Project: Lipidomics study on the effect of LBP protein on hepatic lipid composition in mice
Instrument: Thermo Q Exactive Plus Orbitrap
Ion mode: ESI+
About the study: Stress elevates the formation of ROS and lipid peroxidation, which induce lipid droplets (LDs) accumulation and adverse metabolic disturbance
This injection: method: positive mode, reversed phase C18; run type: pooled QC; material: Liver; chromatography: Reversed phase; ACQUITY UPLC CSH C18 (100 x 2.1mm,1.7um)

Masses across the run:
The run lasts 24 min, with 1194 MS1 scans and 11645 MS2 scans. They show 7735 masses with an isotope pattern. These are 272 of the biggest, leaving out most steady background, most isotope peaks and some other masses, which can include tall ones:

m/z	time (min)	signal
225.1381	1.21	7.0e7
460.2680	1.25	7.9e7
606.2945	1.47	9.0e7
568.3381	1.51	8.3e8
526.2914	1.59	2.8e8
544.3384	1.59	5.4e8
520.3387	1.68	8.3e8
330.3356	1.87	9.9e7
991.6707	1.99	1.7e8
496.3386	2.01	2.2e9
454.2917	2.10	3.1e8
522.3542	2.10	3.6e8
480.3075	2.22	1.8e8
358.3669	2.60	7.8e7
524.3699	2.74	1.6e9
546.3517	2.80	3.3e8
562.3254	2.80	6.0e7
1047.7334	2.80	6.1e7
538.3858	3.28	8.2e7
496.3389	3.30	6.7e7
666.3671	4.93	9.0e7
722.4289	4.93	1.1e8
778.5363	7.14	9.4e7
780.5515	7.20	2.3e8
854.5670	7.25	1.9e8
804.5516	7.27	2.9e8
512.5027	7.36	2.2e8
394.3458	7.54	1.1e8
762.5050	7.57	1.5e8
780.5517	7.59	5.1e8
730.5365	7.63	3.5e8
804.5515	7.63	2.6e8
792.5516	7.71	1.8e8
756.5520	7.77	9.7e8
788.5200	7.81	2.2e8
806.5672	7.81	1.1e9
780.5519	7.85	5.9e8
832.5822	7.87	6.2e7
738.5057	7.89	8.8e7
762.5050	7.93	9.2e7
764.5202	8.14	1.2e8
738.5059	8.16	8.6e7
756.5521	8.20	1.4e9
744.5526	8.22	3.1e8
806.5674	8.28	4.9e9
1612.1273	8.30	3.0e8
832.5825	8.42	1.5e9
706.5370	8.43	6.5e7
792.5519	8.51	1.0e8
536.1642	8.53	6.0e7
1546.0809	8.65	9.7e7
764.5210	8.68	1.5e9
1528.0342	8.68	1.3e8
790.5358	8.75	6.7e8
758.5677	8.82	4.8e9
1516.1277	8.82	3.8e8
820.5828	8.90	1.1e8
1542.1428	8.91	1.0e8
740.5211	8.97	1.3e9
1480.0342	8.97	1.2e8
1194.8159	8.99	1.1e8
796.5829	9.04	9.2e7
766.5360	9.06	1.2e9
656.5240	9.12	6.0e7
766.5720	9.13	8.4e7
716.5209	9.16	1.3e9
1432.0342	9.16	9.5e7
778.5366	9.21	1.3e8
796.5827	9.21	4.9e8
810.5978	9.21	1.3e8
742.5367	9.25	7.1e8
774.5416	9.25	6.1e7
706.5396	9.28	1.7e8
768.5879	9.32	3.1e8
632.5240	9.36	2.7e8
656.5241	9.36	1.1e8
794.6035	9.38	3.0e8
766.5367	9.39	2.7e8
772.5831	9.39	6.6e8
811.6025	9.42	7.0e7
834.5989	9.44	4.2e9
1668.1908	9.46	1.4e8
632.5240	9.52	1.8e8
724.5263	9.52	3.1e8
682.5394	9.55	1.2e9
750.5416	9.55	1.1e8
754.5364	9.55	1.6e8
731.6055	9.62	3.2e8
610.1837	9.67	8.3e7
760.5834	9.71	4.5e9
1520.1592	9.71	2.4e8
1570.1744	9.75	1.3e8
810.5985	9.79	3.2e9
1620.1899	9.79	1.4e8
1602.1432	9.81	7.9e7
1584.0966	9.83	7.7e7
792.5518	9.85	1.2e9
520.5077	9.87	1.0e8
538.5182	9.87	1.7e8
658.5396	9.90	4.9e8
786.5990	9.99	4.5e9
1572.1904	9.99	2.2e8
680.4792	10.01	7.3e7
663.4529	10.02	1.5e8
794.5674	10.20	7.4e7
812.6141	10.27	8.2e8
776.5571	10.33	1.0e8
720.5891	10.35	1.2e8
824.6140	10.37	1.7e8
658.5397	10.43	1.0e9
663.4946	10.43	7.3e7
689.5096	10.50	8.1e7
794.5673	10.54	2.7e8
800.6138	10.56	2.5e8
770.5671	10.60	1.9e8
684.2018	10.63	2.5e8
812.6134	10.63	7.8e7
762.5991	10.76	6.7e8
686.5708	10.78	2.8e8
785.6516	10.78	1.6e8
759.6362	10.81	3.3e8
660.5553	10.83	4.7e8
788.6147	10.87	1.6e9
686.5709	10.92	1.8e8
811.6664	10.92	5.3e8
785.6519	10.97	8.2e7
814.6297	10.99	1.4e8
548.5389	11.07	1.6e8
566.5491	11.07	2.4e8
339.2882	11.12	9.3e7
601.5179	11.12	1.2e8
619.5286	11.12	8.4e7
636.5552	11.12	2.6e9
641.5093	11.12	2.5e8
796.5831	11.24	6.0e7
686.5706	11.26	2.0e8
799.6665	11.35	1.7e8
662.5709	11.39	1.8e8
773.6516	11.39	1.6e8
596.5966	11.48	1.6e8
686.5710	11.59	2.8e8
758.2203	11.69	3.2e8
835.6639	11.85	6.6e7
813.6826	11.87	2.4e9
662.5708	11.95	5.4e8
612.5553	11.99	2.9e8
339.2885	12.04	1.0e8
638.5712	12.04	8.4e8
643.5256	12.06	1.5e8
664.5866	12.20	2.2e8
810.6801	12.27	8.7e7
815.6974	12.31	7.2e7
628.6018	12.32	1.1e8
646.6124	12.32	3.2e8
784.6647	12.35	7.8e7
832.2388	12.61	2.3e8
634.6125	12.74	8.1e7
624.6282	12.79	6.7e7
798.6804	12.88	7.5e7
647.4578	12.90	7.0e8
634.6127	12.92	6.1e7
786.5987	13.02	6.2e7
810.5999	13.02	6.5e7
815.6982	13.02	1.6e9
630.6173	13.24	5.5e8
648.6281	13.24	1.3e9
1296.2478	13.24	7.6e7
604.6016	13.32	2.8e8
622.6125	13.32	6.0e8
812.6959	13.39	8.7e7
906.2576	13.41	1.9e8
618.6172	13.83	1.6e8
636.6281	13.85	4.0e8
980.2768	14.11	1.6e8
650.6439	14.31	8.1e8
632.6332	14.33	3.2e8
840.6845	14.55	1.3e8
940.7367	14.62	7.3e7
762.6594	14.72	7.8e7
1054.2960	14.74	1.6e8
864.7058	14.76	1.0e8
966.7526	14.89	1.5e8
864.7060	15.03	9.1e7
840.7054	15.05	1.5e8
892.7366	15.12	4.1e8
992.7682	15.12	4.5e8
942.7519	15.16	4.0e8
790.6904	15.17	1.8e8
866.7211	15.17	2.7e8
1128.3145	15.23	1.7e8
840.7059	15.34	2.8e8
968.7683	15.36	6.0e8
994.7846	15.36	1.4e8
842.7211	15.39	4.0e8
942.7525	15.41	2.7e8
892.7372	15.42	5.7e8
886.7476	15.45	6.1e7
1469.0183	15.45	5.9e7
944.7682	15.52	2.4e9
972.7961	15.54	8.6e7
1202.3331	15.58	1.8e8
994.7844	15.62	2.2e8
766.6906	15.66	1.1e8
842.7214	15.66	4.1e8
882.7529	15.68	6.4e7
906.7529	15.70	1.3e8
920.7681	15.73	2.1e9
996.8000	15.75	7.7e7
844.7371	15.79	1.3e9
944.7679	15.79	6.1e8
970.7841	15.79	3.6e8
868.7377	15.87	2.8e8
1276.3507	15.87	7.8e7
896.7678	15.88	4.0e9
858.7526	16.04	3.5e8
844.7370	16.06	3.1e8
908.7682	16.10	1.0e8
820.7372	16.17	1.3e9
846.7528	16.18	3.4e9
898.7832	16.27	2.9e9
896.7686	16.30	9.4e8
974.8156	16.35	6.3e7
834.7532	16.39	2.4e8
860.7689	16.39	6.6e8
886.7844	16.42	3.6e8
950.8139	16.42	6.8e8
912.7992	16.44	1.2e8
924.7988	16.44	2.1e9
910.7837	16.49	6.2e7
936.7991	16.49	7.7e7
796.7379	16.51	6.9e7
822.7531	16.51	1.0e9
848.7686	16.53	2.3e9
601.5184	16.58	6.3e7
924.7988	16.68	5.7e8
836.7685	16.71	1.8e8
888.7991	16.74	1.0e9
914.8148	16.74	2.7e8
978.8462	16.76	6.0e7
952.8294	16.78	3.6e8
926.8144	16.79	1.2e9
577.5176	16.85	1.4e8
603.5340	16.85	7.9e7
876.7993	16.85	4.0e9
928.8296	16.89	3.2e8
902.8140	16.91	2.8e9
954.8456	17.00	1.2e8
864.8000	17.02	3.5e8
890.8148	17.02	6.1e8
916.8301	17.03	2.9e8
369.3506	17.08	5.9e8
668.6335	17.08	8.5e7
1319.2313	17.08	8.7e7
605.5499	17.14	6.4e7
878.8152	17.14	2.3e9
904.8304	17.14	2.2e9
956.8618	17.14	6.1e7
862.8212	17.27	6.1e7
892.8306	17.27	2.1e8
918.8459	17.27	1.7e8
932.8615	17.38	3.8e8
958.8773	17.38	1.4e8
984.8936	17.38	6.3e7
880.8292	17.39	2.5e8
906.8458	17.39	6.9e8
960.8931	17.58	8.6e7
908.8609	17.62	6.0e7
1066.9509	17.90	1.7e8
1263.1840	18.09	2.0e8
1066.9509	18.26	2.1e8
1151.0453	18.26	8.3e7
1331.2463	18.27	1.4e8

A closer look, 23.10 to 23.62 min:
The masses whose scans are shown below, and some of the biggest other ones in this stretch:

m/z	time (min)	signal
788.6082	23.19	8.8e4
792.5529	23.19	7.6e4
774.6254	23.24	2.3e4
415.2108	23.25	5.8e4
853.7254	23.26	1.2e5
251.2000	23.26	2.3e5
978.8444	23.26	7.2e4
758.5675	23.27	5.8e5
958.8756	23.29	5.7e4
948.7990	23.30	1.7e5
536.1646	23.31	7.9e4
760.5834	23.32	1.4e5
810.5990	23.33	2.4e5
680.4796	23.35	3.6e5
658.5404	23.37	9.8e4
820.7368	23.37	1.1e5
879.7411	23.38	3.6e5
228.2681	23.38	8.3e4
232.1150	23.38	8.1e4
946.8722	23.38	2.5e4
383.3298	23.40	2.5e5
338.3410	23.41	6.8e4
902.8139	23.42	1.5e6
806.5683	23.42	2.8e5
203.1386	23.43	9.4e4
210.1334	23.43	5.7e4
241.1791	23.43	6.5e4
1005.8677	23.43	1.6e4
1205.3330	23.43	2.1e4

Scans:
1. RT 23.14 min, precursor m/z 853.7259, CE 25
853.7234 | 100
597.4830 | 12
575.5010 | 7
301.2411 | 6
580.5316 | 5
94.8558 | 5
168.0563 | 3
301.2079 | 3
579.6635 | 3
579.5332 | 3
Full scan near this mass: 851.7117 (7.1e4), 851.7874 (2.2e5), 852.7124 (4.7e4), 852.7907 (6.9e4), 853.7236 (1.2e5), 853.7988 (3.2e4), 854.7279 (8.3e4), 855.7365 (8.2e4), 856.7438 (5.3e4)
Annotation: The ion is C53H98NaO6+. This scan alone may not settle the call.

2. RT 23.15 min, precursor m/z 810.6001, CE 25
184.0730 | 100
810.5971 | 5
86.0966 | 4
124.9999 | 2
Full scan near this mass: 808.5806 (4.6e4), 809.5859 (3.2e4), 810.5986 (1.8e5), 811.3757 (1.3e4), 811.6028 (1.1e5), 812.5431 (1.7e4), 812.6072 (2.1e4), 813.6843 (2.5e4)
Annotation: Fragments are those of a phosphatidylcholine. Mass fits PC 38:4, C46H84NO8P, as [M+H]+.
Peaks: 810.5971 C46H85NO8P+ (precursor); 184.0730 C5H15NO4P+

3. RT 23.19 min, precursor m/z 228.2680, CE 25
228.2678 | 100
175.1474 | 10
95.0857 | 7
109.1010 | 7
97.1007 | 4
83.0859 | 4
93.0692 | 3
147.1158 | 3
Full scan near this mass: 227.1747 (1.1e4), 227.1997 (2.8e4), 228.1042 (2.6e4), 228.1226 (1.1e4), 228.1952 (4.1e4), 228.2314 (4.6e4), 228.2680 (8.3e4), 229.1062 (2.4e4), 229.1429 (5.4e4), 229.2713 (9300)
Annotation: Best ion formula, uncertain: C15H34N+. This scan alone may not settle the call. The spectrum may be mixed.

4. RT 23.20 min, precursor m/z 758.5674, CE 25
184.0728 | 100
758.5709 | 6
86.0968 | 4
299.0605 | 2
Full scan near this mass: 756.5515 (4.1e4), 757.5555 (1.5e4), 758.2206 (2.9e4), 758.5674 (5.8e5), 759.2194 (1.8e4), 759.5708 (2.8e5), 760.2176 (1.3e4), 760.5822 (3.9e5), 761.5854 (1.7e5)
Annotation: Fragments are those of a phosphatidylcholine. Mass fits PC 34:2, C42H80NO8P, as [M+H]+.
Peaks: 758.5709 C42H81NO8P+ (precursor); 184.0728 C5H15NO4P+; 86.0968 C5H12N+

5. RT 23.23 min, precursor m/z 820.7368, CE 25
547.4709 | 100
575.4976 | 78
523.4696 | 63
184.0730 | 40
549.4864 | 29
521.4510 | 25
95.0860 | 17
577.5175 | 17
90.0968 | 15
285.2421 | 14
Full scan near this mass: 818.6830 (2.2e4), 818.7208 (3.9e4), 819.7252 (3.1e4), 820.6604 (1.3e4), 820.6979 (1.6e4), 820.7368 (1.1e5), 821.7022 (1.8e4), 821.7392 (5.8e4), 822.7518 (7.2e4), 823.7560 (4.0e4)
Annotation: Level 3: TG 48:2 | C51H94O6 | [M+NH4]+.
Peaks: 577.5175 C37H69O4+; 549.4864 C35H65O4+; 547.4709 C35H63O4+; 285.2421 C17H33O3+; 95.0860 C7H11+

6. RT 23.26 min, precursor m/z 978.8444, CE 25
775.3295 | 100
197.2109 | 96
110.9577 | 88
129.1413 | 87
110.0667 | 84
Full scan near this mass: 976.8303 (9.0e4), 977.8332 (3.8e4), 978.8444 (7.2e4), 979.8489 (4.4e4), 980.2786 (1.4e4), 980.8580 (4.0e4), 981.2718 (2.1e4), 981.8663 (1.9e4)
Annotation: Best ion formula, uncertain: C63H112NO6+. Some main peaks are unassigned, so the spectrum may be mixed.

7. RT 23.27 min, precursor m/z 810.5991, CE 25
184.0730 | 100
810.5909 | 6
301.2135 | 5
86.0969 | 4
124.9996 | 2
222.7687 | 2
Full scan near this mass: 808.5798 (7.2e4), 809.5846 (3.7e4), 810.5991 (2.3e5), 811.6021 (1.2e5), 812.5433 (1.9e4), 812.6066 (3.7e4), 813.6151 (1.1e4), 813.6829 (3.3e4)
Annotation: Fragments are those of a phosphatidylcholine. Mass fits PC 38:4, C46H84NO8P, as [M+H]+.
Peaks: 184.0730 C5H15NO4P+; 86.0969 C5H12N+

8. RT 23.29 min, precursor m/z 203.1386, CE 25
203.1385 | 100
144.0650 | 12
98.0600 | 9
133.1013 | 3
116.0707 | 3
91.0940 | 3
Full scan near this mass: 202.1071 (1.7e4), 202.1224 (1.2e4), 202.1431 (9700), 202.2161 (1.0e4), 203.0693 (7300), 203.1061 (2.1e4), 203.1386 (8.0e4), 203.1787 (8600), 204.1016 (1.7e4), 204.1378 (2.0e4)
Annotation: The ion is C9H19N2O3+. Estimated probability 0.99.
Peaks: 203.1385 C9H19N2O3+ (precursor); 144.0650 C6H10NO3+ (loss of C3H9N); 116.0707 C5H10NO2+ (loss of C4H9NO); 98.0600 C5H8NO+ (loss of C4H11NO2)
Ranked candidates for C9H19N2O3 [M]+: 0.07 CC(NC(=O)CC[N+](C)(C)C)C(=O)O (in silico); 0.06 C[N+](C)(C)CC(=O)NCCCC(=O)O (in silico); 0.03 C[N+](C)(C)CCCC(=O)NCC(=O)O (in silico); 0.84 something else

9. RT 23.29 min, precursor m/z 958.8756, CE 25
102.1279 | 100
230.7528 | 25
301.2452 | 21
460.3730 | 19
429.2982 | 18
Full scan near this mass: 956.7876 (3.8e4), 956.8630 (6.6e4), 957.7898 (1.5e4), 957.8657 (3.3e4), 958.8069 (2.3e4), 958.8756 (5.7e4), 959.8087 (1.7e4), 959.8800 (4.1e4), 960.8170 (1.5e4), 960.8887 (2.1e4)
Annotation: Best ion formula, uncertain: C61H116NO6+. Estimated probability 0.74.

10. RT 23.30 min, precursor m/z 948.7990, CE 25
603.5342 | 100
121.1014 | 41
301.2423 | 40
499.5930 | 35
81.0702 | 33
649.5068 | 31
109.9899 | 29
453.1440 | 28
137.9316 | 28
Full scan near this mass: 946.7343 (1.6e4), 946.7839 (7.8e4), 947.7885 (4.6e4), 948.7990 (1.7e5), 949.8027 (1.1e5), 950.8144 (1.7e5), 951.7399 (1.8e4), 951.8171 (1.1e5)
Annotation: Best ion formula, uncertain: C59H107NNaO6+. This ion alone may not settle the call. Estimated probability 0.81.
Peaks: 649.5068 C40H68NNaO4+•; 121.1014 C9H13+; 81.0702 C6H9+

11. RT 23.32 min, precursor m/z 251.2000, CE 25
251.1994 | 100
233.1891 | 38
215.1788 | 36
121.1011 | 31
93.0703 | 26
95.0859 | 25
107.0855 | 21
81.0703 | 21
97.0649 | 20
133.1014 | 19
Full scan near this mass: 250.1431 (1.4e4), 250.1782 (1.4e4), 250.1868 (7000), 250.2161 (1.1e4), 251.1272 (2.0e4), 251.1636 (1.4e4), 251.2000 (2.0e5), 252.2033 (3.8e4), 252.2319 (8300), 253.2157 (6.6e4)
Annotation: Neutral losses: 2 H2O to 215.1788. By mass alone: 133.1014 C10H13+, 121.1011 C9H13+, 107.0855 C8H11+, 97.0649 C6H9O+, 95.0859 C7H11+, 93.0703 C7H9+, 81.0703 C6H9+.

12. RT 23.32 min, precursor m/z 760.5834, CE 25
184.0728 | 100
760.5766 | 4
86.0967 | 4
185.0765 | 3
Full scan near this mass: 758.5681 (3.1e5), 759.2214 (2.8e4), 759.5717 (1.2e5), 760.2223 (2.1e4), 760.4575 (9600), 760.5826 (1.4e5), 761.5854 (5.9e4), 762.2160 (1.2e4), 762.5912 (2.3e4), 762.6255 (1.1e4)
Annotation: Lipid: PC 34:1 (C42H82NO8P, [M+H]+).
Peaks: 184.0728 C5H15NO4P+

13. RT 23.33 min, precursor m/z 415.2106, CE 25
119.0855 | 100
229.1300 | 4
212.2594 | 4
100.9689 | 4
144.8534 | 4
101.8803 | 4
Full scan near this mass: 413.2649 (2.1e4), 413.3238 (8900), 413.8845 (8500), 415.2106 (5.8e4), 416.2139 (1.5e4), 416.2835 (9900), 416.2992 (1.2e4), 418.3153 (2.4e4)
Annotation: Best ion formula, uncertain: C24H31O6+. Estimated probability 0.72.
Peaks: 119.0855 C9H11+
Ranked candidates for C24H30O6 [M+H]+: 0.16 Dimethyldibenzylidene sorbitol, Cc1ccc(C2OC3COC(c4ccc(C)c(C)c4)OC3C(C(O)CO)O2)cc1C; 0.07 CCc1ccc(C2OC3COC(c4ccc(CC)cc4)OC3C(C(O)CO)O2)cc1; 0.77 something else

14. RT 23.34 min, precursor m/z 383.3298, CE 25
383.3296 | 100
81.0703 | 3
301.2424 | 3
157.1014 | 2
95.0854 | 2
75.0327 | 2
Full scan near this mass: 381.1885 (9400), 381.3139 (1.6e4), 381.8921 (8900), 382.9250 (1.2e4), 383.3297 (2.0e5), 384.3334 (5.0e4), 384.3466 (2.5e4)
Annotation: The ion is C27H43O+. Estimated probability 0.99. Likely class: Steroids and steroid derivatives.
Peaks: 383.3296 C27H43O+ (precursor); 157.1014 C12H13+; 95.0854 C7H11+; 81.0703 C6H9+
Ranked candidates for C27H42O [M+H]+: 0.19 3,5-cholestadien-7-one, CC(C)CCCC(C)C1CCC2C3C(=O)C=C4C=CCCC4(C)C3CCC12C; 0.16 Cholest-4,6-Dien-3-One, CC(C)CCCC(C)C1CCC2C3C=CC4=CC(=O)CCC4(C)C3CCC12C; 0.10 CC(C)CCCC(C)C1CCC2C3=CC(=O)C45CC4CCC5(C)C3CCC21C; 0.07 CC(C)CCCC(C)C1CCC2C3C(C=O)=C4C=CCCC4(C)C3CCC12C; 0.48 something else

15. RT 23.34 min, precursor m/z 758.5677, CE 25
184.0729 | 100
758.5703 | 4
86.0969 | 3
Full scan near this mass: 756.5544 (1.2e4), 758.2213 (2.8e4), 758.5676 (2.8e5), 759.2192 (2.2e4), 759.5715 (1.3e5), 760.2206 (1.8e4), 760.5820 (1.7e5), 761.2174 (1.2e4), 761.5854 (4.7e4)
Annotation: Lipid PC 34:2 (C42H80NO8P, [M+H]+); chains and positions are not fixed. Estimated probability 0.99.
Peaks: 758.5703 C42H81NO8P+ (precursor); 184.0729 C5H15NO4P+

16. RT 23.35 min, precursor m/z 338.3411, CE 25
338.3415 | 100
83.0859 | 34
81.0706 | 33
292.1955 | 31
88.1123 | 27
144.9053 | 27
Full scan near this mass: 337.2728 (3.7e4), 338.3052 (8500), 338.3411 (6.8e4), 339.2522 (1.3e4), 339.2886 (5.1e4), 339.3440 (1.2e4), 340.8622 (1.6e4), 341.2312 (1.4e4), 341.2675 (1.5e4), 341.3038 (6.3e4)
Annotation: The ion is C22H44NO+. Estimated probability 0.99.
Peaks: 338.3415 C22H44NO+ (precursor); 88.1123 C5H14N+; 83.0859 C6H11+; 81.0706 C6H9+

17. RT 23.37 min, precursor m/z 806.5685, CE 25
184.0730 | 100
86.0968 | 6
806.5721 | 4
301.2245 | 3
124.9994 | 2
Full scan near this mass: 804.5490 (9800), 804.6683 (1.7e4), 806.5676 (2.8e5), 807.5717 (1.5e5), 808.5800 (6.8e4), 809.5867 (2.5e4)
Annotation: Lipid PC 38:6 (C46H80NO8P, [M+H]+); chains and positions are not fixed. Estimated probability 0.96.
Peaks: 806.5721 C46H81NO8P+ (precursor); 184.0730 C5H15NO4P+; 86.0968 C5H12N+

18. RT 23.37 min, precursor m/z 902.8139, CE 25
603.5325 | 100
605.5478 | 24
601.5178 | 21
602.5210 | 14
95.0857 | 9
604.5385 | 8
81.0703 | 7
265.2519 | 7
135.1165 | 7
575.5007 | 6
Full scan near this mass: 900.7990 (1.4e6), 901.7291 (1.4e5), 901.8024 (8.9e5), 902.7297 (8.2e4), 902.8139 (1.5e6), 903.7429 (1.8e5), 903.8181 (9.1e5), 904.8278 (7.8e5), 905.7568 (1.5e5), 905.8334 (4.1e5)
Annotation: [M+NH4]+ of TG 54:3, C57H104O6 (rule-based lipid annotation).
Peaks: 601.5178 C39H69O4+; 265.2519 C18H33O+; 135.1165 C10H15+; 95.0857 C7H11+; 81.0703 C6H9+

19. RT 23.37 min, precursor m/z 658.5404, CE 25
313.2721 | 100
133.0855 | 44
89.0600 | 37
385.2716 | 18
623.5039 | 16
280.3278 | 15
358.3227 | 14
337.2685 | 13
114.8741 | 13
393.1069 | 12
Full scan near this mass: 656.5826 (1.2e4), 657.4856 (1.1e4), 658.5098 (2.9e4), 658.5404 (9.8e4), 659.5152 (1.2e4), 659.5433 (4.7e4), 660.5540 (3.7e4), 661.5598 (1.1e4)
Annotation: The ion is C41H72NO5+.

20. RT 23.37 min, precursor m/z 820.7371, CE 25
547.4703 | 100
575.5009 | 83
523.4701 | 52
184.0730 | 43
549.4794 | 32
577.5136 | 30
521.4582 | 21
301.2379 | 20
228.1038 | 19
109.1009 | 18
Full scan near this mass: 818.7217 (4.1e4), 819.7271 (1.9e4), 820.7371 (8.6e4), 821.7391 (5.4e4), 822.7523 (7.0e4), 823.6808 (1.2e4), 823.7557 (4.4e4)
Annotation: [M+NH4]+ of TG 48:2, C51H94O6 (rule-based lipid annotation).
Peaks: 521.4582 C33H61O4+; 301.2379 C17H33O4+; 109.1009 C8H13+

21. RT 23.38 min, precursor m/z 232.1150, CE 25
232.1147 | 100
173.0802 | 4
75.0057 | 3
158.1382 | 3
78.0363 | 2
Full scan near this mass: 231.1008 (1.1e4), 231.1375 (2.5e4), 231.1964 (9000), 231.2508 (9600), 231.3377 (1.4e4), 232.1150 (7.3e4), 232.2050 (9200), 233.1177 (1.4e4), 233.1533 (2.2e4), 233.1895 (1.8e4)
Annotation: Best ion formula, uncertain: C8H19NNaO5+. This ion alone may not settle the call.

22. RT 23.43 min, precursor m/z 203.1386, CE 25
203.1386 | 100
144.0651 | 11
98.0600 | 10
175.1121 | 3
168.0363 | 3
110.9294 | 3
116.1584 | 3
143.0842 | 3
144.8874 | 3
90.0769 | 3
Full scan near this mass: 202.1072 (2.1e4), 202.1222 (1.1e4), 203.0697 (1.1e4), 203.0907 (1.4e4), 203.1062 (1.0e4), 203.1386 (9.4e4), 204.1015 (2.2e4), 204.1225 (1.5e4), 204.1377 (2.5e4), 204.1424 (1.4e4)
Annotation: Best ion formula, uncertain: C9H19N2O3+.

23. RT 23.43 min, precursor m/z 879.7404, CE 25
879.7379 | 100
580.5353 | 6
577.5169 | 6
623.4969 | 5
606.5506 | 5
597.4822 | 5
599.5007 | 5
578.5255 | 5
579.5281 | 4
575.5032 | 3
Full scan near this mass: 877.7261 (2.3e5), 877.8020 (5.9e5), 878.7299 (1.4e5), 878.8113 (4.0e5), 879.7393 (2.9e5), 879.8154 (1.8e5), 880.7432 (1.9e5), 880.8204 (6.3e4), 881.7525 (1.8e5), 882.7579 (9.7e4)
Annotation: The ion is C55H100NaO6+. This scan alone may not settle the call.

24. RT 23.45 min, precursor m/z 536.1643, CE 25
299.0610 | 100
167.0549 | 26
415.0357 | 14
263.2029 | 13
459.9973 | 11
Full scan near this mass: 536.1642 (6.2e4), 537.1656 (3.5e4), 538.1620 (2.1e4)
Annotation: Reads as siloxane background ion. This scan alone may not settle the call. Estimated probability 0.93.

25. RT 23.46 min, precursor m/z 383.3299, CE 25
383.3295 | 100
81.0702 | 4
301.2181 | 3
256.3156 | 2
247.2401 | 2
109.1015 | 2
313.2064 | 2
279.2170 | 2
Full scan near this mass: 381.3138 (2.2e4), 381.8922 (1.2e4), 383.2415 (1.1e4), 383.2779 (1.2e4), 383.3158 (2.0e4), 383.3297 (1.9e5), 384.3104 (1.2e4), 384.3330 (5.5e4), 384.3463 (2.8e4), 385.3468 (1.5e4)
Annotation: The ion is C27H43O+. This scan alone may not settle the call.

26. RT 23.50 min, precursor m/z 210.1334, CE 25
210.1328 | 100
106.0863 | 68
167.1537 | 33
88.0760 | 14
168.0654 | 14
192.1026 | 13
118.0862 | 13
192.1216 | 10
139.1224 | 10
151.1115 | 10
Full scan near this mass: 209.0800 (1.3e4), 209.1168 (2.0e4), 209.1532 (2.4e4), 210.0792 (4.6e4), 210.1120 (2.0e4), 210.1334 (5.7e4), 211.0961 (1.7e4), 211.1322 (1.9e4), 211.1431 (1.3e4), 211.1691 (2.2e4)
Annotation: Tentatively bis-tris, OCCN(CCO)C(CO)(CO)CO (C8H19NO5, [M+H]+). The spectrum may be mixed.

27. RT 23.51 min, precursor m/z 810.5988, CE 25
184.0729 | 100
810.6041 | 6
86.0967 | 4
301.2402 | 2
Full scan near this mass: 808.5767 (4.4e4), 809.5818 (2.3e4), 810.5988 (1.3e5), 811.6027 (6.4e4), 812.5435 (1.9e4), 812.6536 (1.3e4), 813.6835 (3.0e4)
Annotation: Lipid: PC 38:4 (C46H84NO8P, [M+H]+).
Peaks: 810.6041 C46H85NO8P+ (precursor); 184.0729 C5H15NO4P+; 86.0967 C5H12N+

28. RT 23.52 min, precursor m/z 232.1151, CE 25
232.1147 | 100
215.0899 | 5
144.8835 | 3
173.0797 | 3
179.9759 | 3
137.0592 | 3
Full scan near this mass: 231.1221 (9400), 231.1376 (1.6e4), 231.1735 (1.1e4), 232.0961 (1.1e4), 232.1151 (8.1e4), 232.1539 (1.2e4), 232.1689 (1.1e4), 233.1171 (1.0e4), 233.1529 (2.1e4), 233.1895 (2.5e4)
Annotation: Best ion formula, uncertain: C8H19NNaO5+. This ion alone may not settle the call.

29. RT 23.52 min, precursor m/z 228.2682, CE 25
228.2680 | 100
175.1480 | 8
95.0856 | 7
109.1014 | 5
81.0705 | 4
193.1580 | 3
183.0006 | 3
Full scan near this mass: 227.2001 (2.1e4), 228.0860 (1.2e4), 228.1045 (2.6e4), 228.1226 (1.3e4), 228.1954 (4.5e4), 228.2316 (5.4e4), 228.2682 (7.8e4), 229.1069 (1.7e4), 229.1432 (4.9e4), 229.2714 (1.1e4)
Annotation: Best ion formula, uncertain: C15H34N+. The spectrum may be mixed.

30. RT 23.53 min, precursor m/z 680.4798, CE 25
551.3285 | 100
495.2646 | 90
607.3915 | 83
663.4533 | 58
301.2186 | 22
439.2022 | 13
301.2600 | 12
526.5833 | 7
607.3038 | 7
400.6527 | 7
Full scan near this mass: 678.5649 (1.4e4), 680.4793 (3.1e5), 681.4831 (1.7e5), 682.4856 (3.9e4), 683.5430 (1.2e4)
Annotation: [M+NH4]+ of C42H63O4P; probably Tris(2,4-di-tert-butylphenyl)phosphate, CC(C)(C)c1ccc(OP(=O)(Oc2ccc(C(C)(C)C)cc2C(C)(C)C)Oc2ccc(C(C)(C)C)cc2C(C)(C)C)c(C(C)(C)C)c1 or a near isomer. Estimated probability 0.75. Likely class: Organic phosphoric acids and derivatives.
Peaks: 663.4533 C42H64O4P+ (loss of NH3); 607.3915 C38H56O4P+ (loss of C4H11N); 551.3285 C34H48O4P+ (loss of C8H19N); 495.2646 C30H40O4P+ (loss of C12H27N); 439.2022 C26H32O4P+
Ranked candidates for C42H63O4P [M+NH4]+: 0.36 Tris(2,4-di-tert-butylphenyl)phosphate, CC(C)(C)c1ccc(OP(=O)(Oc2ccc(C(C)(C)C)cc2C(C)(C)C)Oc2ccc(C(C)(C)C)cc2C(C)(C)C)c(C(C)(C)C)c1; 0.04 tris(3,5-ditert-butylphenyl) phosphate, CC(C)(C)c1cc(OP(=O)(Oc2cc(C(C)(C)C)cc(C(C)(C)C)c2)Oc2cc(C(C)(C)C)cc(C(C)(C)C)c2)cc(C(C)(C)C)c1; 0.60 something else

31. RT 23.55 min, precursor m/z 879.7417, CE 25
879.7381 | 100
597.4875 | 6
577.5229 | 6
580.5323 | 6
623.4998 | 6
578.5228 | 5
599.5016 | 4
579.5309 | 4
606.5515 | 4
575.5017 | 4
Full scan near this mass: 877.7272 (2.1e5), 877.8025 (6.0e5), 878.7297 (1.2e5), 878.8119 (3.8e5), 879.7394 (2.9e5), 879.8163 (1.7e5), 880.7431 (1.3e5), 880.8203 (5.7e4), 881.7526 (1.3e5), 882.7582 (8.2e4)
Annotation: C55H100NaO6+; most likely C55H100O6 as [M+Na]+. No structure assigned. Estimated probability 0.90. Likely class: Glycerolipids. This scan alone may not settle the call.
Peaks: 879.7381 C55H100NaO6+ (precursor); 623.4998 C39H68NaO4+; 599.5016 C37H68NaO4+; 579.5309 C35H72NaO4+; 575.5017 C35H68NaO4+

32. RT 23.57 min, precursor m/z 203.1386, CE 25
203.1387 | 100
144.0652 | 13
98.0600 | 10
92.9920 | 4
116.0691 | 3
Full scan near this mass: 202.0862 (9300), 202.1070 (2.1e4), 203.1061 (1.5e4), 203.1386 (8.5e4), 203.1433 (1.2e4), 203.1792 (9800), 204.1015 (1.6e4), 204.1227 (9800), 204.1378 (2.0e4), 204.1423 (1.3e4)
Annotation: The ion is C9H19N2O3+. Estimated probability 0.99.
Peaks: 203.1387 C9H19N2O3+ (precursor); 144.0652 C6H10NO3+ (loss of C3H9N); 98.0600 C5H8NO+ (loss of C4H11NO2)
Ranked candidates for C9H19N2O3 [M]+: 0.05 C[N+](C)(C)CC(=O)NCCCC(=O)O (in silico); 0.05 C[N+](C)(C)CCCC(=O)NCC(=O)O (in silico); 0.90 something else

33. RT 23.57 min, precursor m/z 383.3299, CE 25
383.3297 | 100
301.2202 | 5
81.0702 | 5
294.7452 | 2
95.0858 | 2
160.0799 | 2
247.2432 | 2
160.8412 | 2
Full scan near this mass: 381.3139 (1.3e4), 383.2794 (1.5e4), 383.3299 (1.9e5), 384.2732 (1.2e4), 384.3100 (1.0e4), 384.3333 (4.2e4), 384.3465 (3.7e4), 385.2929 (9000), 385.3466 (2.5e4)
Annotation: Best ion formula, uncertain: C27H43O+. This scan alone may not settle the call.

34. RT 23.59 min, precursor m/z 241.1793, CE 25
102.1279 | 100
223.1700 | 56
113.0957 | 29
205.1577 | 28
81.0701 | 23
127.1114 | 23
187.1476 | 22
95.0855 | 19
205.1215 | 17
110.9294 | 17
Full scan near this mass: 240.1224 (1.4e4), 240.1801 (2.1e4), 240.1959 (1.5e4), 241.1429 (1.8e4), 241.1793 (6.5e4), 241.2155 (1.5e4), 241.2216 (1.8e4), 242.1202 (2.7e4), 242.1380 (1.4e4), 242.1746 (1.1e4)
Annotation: The ion is C14H25O3+. Estimated probability 0.99.
Peaks: 223.1700 C14H23O2+ (loss of H2O); 187.1476 C14H19+ (loss of 3 H2O); 127.1114 C8H15O+ (loss of C6H10O2); 113.0957 C7H13O+ (loss of C7H12O2); 95.0855 C7H11+ (loss of C7H14O3); 81.0701 C6H9+ (loss of C8H16O3)

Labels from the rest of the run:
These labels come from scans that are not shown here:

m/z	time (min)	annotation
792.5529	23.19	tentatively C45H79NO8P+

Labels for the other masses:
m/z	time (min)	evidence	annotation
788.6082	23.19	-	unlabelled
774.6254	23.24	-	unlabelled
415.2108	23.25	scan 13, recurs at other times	tentatively C24H31O6+ (perhaps background, or a peak's tail)
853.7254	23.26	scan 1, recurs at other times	probably C53H98NaO6+ (perhaps background, or a peak's tail)
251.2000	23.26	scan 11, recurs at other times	unlabelled (perhaps background, or a peak's tail)
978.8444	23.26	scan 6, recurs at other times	tentatively C63H112NO6+ (the spectrum may be mixed) (perhaps background, or a peak's tail)
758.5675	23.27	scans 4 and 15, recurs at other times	PC 34:2, C42H80NO8P [M+H]+ (perhaps background, or a peak's tail)
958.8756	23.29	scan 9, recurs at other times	tentatively C61H116NO6+ (perhaps background, or a peak's tail)
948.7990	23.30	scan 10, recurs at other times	tentatively C59H107NNaO6+ (perhaps background, or a peak's tail)
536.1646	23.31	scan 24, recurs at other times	probably a siloxane background ion (perhaps background, or a peak's tail)
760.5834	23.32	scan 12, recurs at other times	PC 34:1, C42H82NO8P [M+H]+ (perhaps background, or a peak's tail)
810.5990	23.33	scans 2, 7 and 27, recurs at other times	PC 38:4, C46H84NO8P [M+H]+ (perhaps background, or a peak's tail)
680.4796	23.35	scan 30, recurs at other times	likely Tris(2,4-di-tert-butylphenyl)phosphate or an isomer, C42H63O4P [M+NH4]+, usually a lab contaminant (perhaps background, or a peak's tail)
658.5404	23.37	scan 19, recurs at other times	probably C41H72NO5+ (perhaps background, or a peak's tail)
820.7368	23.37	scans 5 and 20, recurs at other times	TG 48:2, C51H94O6 [M+NH4]+ (perhaps background, or a peak's tail)
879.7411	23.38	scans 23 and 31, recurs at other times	probably C55H100O6 [M+Na]+ (perhaps background, or a peak's tail)
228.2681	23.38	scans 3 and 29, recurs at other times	tentatively C15H34N+ (the spectrum may be mixed) (perhaps background, or a peak's tail)
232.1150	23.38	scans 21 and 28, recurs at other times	tentatively C8H19NNaO5+ (perhaps background, or a peak's tail)
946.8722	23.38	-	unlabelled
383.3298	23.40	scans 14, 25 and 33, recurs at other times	C27H43O+ (perhaps background, or a peak's tail)
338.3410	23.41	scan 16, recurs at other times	C22H44NO+ (perhaps background, or a peak's tail)
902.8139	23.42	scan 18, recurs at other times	TG 54:3, C57H104O6 [M+NH4]+ (perhaps background, or a peak's tail)
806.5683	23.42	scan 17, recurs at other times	PC 38:6, C46H80NO8P [M+H]+ (perhaps background, or a peak's tail)
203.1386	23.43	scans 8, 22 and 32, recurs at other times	C9H19N2O3+ (perhaps background, or a peak's tail)
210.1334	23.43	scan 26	tentatively bis-tris, C8H19NO5 [M+H]+ (the spectrum may be mixed), usually a lab contaminant
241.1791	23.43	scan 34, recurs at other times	C14H25O3+ (perhaps background, or a peak's tail)
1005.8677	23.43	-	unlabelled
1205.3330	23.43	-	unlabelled